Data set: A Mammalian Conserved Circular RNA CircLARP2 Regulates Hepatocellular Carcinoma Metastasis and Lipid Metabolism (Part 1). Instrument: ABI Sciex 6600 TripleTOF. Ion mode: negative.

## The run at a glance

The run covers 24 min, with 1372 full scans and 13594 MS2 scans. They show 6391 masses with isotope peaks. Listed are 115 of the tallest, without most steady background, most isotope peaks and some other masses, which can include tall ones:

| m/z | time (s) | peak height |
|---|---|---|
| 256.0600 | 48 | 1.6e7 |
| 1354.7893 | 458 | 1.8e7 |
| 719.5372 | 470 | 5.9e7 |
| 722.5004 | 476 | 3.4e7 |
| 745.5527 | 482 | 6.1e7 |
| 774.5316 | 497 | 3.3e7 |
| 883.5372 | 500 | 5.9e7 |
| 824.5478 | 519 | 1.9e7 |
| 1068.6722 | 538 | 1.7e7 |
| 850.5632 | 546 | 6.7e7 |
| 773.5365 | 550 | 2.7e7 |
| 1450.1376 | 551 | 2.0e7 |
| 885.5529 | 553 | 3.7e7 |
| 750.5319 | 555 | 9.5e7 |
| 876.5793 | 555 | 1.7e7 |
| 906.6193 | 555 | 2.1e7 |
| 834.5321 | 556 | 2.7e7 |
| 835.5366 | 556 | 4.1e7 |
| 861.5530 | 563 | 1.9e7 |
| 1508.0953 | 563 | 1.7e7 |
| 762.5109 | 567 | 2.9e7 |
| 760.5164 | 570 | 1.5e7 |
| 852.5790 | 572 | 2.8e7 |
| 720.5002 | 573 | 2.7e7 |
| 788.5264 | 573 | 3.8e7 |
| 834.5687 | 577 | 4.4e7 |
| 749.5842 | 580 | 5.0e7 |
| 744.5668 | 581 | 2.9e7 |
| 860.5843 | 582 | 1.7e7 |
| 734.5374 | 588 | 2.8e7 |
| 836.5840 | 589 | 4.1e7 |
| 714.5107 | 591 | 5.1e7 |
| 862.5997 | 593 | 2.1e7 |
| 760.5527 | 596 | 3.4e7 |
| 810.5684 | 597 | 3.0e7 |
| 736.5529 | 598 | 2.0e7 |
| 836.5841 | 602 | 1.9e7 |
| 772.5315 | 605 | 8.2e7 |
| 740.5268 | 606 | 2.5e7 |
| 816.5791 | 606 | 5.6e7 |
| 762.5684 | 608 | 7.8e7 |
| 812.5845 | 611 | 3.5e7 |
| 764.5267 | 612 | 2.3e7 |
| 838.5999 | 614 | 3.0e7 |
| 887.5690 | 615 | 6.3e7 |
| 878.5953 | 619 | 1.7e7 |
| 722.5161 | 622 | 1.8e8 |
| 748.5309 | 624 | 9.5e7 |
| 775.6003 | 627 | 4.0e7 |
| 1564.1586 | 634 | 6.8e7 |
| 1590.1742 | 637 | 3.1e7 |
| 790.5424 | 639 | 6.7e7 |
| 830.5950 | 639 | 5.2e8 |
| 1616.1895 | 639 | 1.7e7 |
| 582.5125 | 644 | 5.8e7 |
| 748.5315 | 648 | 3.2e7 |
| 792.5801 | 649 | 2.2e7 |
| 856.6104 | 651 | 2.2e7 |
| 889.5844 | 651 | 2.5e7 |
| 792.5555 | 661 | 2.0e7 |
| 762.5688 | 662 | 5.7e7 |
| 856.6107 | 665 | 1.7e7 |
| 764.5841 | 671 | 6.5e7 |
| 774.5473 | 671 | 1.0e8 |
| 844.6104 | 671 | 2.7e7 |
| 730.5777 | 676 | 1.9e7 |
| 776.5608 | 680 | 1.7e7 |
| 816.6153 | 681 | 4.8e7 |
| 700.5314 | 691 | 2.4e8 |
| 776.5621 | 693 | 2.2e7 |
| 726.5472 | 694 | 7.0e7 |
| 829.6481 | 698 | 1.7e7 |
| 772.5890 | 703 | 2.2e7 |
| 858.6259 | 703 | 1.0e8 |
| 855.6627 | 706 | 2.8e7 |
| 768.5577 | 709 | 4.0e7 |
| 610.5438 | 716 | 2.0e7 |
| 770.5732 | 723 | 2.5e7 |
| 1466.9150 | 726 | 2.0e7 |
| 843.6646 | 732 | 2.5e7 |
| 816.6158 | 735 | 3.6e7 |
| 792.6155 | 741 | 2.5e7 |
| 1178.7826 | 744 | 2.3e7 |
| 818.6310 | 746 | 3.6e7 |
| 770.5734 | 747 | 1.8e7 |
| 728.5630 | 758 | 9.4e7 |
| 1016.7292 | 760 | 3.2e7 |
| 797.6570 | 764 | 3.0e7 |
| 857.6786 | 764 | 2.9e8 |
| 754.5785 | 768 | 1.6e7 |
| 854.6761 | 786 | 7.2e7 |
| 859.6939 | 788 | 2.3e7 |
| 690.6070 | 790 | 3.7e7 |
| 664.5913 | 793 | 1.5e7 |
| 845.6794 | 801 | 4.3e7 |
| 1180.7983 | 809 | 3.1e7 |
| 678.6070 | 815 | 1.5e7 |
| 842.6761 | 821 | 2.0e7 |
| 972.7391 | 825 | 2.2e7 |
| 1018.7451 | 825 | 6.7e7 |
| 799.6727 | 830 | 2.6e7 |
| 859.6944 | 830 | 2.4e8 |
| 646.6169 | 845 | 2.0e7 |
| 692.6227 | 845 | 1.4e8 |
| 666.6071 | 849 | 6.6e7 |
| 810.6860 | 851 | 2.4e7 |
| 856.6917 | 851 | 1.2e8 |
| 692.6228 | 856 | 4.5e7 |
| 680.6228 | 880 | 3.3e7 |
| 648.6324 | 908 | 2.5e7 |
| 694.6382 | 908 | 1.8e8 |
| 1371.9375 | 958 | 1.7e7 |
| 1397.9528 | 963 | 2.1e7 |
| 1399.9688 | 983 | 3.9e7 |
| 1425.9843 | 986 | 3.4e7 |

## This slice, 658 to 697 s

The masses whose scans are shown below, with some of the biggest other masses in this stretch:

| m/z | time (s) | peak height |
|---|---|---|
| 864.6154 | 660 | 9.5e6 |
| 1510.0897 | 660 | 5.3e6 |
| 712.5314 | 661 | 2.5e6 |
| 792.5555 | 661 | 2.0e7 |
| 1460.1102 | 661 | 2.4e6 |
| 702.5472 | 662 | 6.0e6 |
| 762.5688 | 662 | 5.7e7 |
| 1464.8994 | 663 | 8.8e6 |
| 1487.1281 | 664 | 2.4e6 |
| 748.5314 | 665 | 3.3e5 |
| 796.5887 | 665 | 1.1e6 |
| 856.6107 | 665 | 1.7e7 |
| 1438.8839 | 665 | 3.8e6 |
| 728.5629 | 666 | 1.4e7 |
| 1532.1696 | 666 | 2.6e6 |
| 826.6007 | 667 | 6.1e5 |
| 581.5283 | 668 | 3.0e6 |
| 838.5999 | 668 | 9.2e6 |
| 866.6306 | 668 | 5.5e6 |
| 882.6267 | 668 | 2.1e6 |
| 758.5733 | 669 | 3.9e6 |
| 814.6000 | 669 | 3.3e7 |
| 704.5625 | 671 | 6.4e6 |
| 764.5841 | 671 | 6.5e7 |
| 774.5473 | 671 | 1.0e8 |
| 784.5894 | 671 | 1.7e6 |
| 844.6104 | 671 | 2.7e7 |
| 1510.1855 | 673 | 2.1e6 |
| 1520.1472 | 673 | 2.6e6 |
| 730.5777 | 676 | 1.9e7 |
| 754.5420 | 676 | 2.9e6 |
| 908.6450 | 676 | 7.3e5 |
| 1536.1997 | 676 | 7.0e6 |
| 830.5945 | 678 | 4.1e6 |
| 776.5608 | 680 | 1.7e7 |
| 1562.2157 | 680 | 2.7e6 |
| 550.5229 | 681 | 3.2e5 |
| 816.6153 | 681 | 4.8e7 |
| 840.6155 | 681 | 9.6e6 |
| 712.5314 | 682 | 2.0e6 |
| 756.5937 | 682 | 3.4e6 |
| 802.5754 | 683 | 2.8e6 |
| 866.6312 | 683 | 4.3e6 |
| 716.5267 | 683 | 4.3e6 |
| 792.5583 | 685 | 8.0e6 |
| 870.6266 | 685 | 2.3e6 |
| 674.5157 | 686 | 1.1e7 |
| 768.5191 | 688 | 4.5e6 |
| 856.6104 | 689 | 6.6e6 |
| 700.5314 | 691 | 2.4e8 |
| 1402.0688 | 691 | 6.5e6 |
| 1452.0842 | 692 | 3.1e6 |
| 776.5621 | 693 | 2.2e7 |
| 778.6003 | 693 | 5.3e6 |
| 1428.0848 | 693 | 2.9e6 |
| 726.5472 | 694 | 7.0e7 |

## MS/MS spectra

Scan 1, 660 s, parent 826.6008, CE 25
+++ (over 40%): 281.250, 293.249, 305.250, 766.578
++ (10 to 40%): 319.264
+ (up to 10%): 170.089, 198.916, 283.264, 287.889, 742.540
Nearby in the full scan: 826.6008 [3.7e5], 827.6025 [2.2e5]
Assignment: Losses from the precursor: C2H4O2 to 766.578. Ion formula probably C46H85NO9P-. A better scan would help confirm this. (p = 0.75)

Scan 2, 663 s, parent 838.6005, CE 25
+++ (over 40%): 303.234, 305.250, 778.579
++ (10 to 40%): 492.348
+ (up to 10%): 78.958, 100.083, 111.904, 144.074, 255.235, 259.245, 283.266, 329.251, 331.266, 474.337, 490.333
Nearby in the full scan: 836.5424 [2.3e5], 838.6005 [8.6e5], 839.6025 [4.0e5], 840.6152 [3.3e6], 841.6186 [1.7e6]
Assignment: Losses from the precursor: C2H4O2 to 778.579. C47H85NO9P-; most likely C46H84NO7P as [M+HCOO]-. No structure assigned. (p = 0.88) Class: Glycerophospholipids.

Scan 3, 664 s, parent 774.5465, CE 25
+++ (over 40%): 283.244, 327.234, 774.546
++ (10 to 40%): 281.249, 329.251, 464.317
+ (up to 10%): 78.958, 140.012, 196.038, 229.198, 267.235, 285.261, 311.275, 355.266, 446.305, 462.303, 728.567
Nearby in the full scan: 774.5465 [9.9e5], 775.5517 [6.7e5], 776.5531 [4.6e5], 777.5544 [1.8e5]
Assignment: Tentatively the lipid PE O-40:7 (C45H78NO7P, [M-H]-). (p = 0.56)

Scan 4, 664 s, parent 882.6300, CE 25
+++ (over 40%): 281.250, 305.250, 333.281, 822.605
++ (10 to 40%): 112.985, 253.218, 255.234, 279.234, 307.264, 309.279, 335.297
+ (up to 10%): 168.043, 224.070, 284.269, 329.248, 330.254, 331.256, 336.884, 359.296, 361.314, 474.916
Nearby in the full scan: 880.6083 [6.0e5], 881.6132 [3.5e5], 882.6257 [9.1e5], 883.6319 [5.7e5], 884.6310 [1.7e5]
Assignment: C49H89NO10P-; most likely C48H88NO8P as [M+HCOO]-. No structure assigned. (p = 0.96) Class: Glycerophospholipids.

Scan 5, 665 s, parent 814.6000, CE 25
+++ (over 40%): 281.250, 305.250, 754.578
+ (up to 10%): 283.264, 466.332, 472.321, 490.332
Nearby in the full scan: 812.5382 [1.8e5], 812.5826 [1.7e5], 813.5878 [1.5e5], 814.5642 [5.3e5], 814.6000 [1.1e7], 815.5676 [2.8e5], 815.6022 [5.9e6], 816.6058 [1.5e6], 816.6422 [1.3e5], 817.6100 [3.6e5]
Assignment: C45H85NO9P-; most likely C44H84NO7P as [M+HCOO]-. No structure assigned. (p = 0.94) Class: Glycerophospholipids.

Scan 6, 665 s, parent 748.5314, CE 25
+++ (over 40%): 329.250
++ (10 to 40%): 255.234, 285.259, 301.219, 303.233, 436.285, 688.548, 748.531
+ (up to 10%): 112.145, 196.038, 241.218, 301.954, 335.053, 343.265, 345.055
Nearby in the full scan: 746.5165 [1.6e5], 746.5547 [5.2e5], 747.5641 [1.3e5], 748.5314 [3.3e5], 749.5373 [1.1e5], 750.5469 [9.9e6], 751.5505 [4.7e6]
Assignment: C43H75NO7P-; most likely C43H76NO7P as [M-H]-. No structure assigned. (p = 0.96) Class: Glycerophospholipids.

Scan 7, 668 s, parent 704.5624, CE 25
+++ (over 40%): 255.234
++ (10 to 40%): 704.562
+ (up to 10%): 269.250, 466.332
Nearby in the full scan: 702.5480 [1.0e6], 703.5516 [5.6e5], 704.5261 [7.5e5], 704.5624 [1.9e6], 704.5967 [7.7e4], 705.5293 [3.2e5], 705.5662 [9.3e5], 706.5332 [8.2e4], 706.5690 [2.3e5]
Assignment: The ion is C39H79NO7P-. (p = 0.98) Class: Glycerophospholipids.

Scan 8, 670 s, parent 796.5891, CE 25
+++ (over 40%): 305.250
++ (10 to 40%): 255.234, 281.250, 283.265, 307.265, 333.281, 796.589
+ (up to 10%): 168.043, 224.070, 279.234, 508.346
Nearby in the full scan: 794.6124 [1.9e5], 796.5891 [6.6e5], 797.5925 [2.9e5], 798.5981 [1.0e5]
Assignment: C45H83NO8P-; most likely C45H84NO8P as [M-H]-. No structure assigned. (p = 0.94). Class: Glycerophospholipids.
Chance of each structure for C45H84NO8P [M-H]-: CCCCCCCCC=CCC=CCC=CCCCC(=O)OC(COC(=O)CCCCCCCCCCCCCCCCC)COP(=O)(O)OCCN(C)C 0.22; CCCCCCCCC=CCC=CCC=CCCCC(=O)OCC(COP(=O)(O)OCCN(C)C)OC(=O)CCCCCCCCCCCCCCCCC 0.06; none of these 0.72

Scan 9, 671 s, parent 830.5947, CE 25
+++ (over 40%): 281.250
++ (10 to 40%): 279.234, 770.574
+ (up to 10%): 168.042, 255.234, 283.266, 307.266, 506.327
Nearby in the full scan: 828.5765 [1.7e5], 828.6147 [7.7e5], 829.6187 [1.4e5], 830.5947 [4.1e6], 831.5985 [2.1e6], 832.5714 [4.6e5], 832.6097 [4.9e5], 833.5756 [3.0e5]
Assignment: The fragments point to phosphatidylcholine: PC 18:1_18:1, C44H84NO8P, [M+HCOO]-.

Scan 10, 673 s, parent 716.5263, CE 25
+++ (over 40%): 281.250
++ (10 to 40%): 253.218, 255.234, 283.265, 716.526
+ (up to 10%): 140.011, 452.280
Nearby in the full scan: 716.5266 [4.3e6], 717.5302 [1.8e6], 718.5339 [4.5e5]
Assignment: Fragments are those of a phosphatidylethanolamine. Mass fits PE 34:1, C39H76NO8P, as [M-H]-.

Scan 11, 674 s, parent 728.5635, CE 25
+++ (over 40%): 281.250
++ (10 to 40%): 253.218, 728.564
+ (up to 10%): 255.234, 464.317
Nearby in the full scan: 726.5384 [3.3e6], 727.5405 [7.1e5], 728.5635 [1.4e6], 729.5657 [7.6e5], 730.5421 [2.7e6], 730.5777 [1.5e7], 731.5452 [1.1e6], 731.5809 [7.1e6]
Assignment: The ion is C41H79NO7P-. (p = 1.00)

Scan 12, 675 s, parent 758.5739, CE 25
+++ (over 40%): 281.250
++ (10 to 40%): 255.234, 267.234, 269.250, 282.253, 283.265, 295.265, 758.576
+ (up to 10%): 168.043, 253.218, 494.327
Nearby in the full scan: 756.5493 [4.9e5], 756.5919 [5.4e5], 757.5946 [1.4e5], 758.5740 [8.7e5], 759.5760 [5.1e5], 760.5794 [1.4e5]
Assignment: The ion is C42H81NO8P-. (p = 1.00) Class: Glycerophospholipids.

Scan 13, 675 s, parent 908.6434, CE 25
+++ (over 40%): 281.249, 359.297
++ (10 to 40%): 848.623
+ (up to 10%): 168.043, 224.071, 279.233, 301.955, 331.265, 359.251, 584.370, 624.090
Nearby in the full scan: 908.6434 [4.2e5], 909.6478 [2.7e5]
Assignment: phosphatidylcholine; PC 18:1_24:4; C50H90NO8P; [M+HCOO]-.

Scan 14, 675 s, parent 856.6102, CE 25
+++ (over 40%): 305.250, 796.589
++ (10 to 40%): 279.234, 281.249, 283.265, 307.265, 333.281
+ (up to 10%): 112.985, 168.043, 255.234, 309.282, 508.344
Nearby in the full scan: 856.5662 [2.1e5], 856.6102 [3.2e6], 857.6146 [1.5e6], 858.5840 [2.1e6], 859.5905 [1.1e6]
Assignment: Lipid: PC 38:3 (C46H86NO8P, [M+HCOO]-).

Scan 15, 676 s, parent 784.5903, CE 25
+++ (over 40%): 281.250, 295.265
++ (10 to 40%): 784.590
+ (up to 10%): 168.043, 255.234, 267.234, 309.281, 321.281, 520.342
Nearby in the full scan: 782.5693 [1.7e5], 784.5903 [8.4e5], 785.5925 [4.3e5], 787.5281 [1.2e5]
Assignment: C44H83NO8P-; most likely C44H84NO8P as [M-H]-. No structure assigned. (p = 0.98)

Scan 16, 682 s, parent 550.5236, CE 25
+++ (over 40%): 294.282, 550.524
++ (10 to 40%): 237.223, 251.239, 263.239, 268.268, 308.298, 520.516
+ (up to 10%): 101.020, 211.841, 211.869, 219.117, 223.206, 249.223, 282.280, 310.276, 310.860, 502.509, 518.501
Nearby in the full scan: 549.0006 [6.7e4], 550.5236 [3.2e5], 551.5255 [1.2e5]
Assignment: Tentatively the lipid Cer 35:1;O2 (C35H69NO3, [M-H]-). (p = 0.50)

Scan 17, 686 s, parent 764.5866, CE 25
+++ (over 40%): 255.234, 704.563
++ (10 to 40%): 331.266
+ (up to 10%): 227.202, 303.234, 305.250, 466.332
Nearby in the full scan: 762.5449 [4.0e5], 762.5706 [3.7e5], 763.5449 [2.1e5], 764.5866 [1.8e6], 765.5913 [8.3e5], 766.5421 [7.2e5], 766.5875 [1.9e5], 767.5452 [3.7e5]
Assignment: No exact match. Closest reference: PE O-36:1;O2 ([M-H]- 762.5654), shifted by +2.0157 (+H2). (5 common, 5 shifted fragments) That gives C41H84NO9P ([M-H]-). The link is tentative.

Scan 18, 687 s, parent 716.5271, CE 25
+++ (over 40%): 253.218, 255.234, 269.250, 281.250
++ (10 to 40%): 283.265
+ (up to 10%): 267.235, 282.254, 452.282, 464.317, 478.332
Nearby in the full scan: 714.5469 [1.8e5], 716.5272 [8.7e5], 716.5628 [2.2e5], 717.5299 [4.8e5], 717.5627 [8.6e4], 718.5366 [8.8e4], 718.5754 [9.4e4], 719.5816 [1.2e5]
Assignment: phosphatidylethanolamine; PE 16:0_18:1; C39H76NO8P; [M-H]-.

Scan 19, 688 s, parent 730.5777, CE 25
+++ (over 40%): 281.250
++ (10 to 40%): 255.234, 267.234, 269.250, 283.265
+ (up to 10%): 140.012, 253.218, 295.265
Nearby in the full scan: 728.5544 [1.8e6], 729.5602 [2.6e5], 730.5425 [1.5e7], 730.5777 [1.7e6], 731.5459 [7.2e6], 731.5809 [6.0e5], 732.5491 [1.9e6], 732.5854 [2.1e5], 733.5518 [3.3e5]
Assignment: Tentatively the lipid PE O-36:1 (C41H82NO7P, [M-H]-). (p = 0.54) The spectrum may be mixed.

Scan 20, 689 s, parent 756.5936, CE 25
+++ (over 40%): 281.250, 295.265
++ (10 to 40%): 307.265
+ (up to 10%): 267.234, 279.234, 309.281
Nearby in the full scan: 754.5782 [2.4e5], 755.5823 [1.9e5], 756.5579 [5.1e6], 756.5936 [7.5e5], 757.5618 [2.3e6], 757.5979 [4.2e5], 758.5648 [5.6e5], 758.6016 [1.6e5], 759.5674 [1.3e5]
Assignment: C43H83NO7P-; most likely C43H84NO7P as [M-H]-. No structure assigned. (p = 0.94) Class: Glycerophospholipids.

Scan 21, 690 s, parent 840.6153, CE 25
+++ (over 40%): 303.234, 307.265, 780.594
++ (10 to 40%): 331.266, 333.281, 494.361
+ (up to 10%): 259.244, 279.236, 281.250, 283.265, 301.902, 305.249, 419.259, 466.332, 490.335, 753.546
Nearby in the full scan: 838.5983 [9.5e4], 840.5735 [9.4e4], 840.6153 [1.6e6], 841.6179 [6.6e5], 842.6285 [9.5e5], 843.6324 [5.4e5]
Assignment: Fragment formulas: 780.594 C45H83NO7P-, 333.281 C22H37O2-, 307.265 C20H35O2-, 303.234 C20H31O2-. C47H87NO9P-; most likely C46H86NO7P as [M+HCOO]-. No structure assigned. (p = 0.92) Class: Glycerophospholipids.

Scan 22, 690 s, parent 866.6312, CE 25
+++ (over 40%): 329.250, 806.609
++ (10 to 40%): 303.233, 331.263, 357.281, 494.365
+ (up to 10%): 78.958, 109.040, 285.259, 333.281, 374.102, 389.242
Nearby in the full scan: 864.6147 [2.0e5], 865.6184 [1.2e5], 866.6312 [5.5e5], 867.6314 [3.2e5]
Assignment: Losses from the precursor: C2H4O2 to 806.609. Tentatively the lipid PC O-40:5 (C48H88NO7P, [M+HCOO]-). (p = 0.62)

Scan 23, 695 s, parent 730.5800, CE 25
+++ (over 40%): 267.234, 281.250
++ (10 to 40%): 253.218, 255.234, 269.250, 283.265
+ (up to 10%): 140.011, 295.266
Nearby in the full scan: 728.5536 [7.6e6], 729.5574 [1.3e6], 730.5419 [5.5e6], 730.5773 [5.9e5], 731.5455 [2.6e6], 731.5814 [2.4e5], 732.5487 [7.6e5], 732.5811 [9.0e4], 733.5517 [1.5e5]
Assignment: Tentatively the lipid PE O-36:1 (C41H82NO7P, [M-H]-). (p = 0.54) The spectrum may be mixed.

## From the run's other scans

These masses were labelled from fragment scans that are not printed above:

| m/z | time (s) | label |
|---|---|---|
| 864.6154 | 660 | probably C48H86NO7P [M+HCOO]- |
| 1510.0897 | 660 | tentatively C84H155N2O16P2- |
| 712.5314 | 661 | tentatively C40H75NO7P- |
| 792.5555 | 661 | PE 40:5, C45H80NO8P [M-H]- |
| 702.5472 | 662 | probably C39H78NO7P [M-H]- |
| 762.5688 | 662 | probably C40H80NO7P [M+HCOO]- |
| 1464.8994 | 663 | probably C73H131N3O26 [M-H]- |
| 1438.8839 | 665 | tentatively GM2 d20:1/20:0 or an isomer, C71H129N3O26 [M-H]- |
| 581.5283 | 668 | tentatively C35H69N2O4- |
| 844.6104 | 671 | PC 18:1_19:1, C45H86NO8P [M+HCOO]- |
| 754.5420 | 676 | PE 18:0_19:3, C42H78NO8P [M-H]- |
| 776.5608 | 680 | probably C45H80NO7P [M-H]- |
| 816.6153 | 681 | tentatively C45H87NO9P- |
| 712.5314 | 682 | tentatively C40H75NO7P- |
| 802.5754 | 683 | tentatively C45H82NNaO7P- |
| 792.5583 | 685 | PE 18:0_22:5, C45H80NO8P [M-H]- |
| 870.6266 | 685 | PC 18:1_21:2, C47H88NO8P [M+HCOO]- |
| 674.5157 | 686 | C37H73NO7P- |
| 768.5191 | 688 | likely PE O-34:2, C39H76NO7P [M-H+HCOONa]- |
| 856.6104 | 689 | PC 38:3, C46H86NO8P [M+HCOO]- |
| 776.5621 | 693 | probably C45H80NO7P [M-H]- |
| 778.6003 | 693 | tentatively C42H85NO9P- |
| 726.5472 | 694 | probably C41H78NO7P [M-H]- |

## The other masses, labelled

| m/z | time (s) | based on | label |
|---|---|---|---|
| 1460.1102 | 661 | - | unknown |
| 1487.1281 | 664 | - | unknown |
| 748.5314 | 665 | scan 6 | probably C43H76NO7P [M-H]- |
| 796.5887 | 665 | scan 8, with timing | C45H83NO8P-, probably an in-source fragment of the molecule that gives 856.6107 (PC 38:3) |
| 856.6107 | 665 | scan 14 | PC 38:3, C46H86NO8P [M+HCOO]- |
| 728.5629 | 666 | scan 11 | C41H79NO7P- |
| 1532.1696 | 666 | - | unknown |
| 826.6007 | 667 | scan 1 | tentatively C46H85NO9P- |
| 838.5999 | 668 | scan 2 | probably C46H84NO7P [M+HCOO]- |
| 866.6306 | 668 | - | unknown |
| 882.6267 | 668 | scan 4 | probably C48H88NO8P [M+HCOO]- |
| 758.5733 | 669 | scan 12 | C42H81NO8P- |
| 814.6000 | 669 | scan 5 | probably C44H84NO7P [M+HCOO]- |
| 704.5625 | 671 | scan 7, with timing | C39H79NO7P-, probably an in-source fragment of the molecule that gives 764.5841 (C41H84NO9P) |
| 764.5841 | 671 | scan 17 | probably C41H84NO9P [M-H]- |
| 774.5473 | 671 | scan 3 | tentatively PE O-40:7, C45H78NO7P [M-H]- |
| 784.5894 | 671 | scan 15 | probably C44H84NO8P [M-H]- |
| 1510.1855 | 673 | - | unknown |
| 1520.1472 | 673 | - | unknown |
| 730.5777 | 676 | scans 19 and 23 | tentatively PE O-36:1, C41H82NO7P [M-H]- (the spectrum may be mixed) |
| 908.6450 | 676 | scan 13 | PC 18:1_24:4, C50H90NO8P [M+HCOO]- |
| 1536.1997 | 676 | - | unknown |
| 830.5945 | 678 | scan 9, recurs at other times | PC 18:1_18:1, C44H84NO8P [M+HCOO]- (perhaps background, or a peak's tail) |
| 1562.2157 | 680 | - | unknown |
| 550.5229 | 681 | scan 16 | tentatively Cer 35:1;O2, C35H69NO3 [M-H]- |
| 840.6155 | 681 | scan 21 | probably C46H86NO7P [M+HCOO]- |
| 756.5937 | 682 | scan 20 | probably C43H84NO7P [M-H]- |
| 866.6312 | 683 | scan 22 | tentatively PC O-40:5, C48H88NO7P [M+HCOO]- |
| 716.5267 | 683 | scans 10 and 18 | PE 34:1, C39H76NO8P [M-H]- |
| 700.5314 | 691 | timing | probably [M-H]- of the molecule that gives 768.5191 (likely PE O-34:2) |
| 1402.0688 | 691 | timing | probably [2M-H]- of the molecule that gives 768.5191 (likely PE O-34:2) |
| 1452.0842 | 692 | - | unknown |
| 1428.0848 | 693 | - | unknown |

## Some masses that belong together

- At 665 s, 2 masses probably come from one molecule, PC 38:3 (C46H86NO8P): 856.6107 [M+HCOO]- and 796.5887 fragment.
- At 671 s, 2 masses probably come from one molecule, C41H84NO9P: 764.5841 [M-H]- and 704.5625 fragment.
- At 688 s, 3 masses probably come from one molecule, likely PE O-34:2 (C39H76NO7P): 768.5191 [M-H+HCOONa]-, 700.5314 [M-H]- and 1402.0688 [2M-H]-.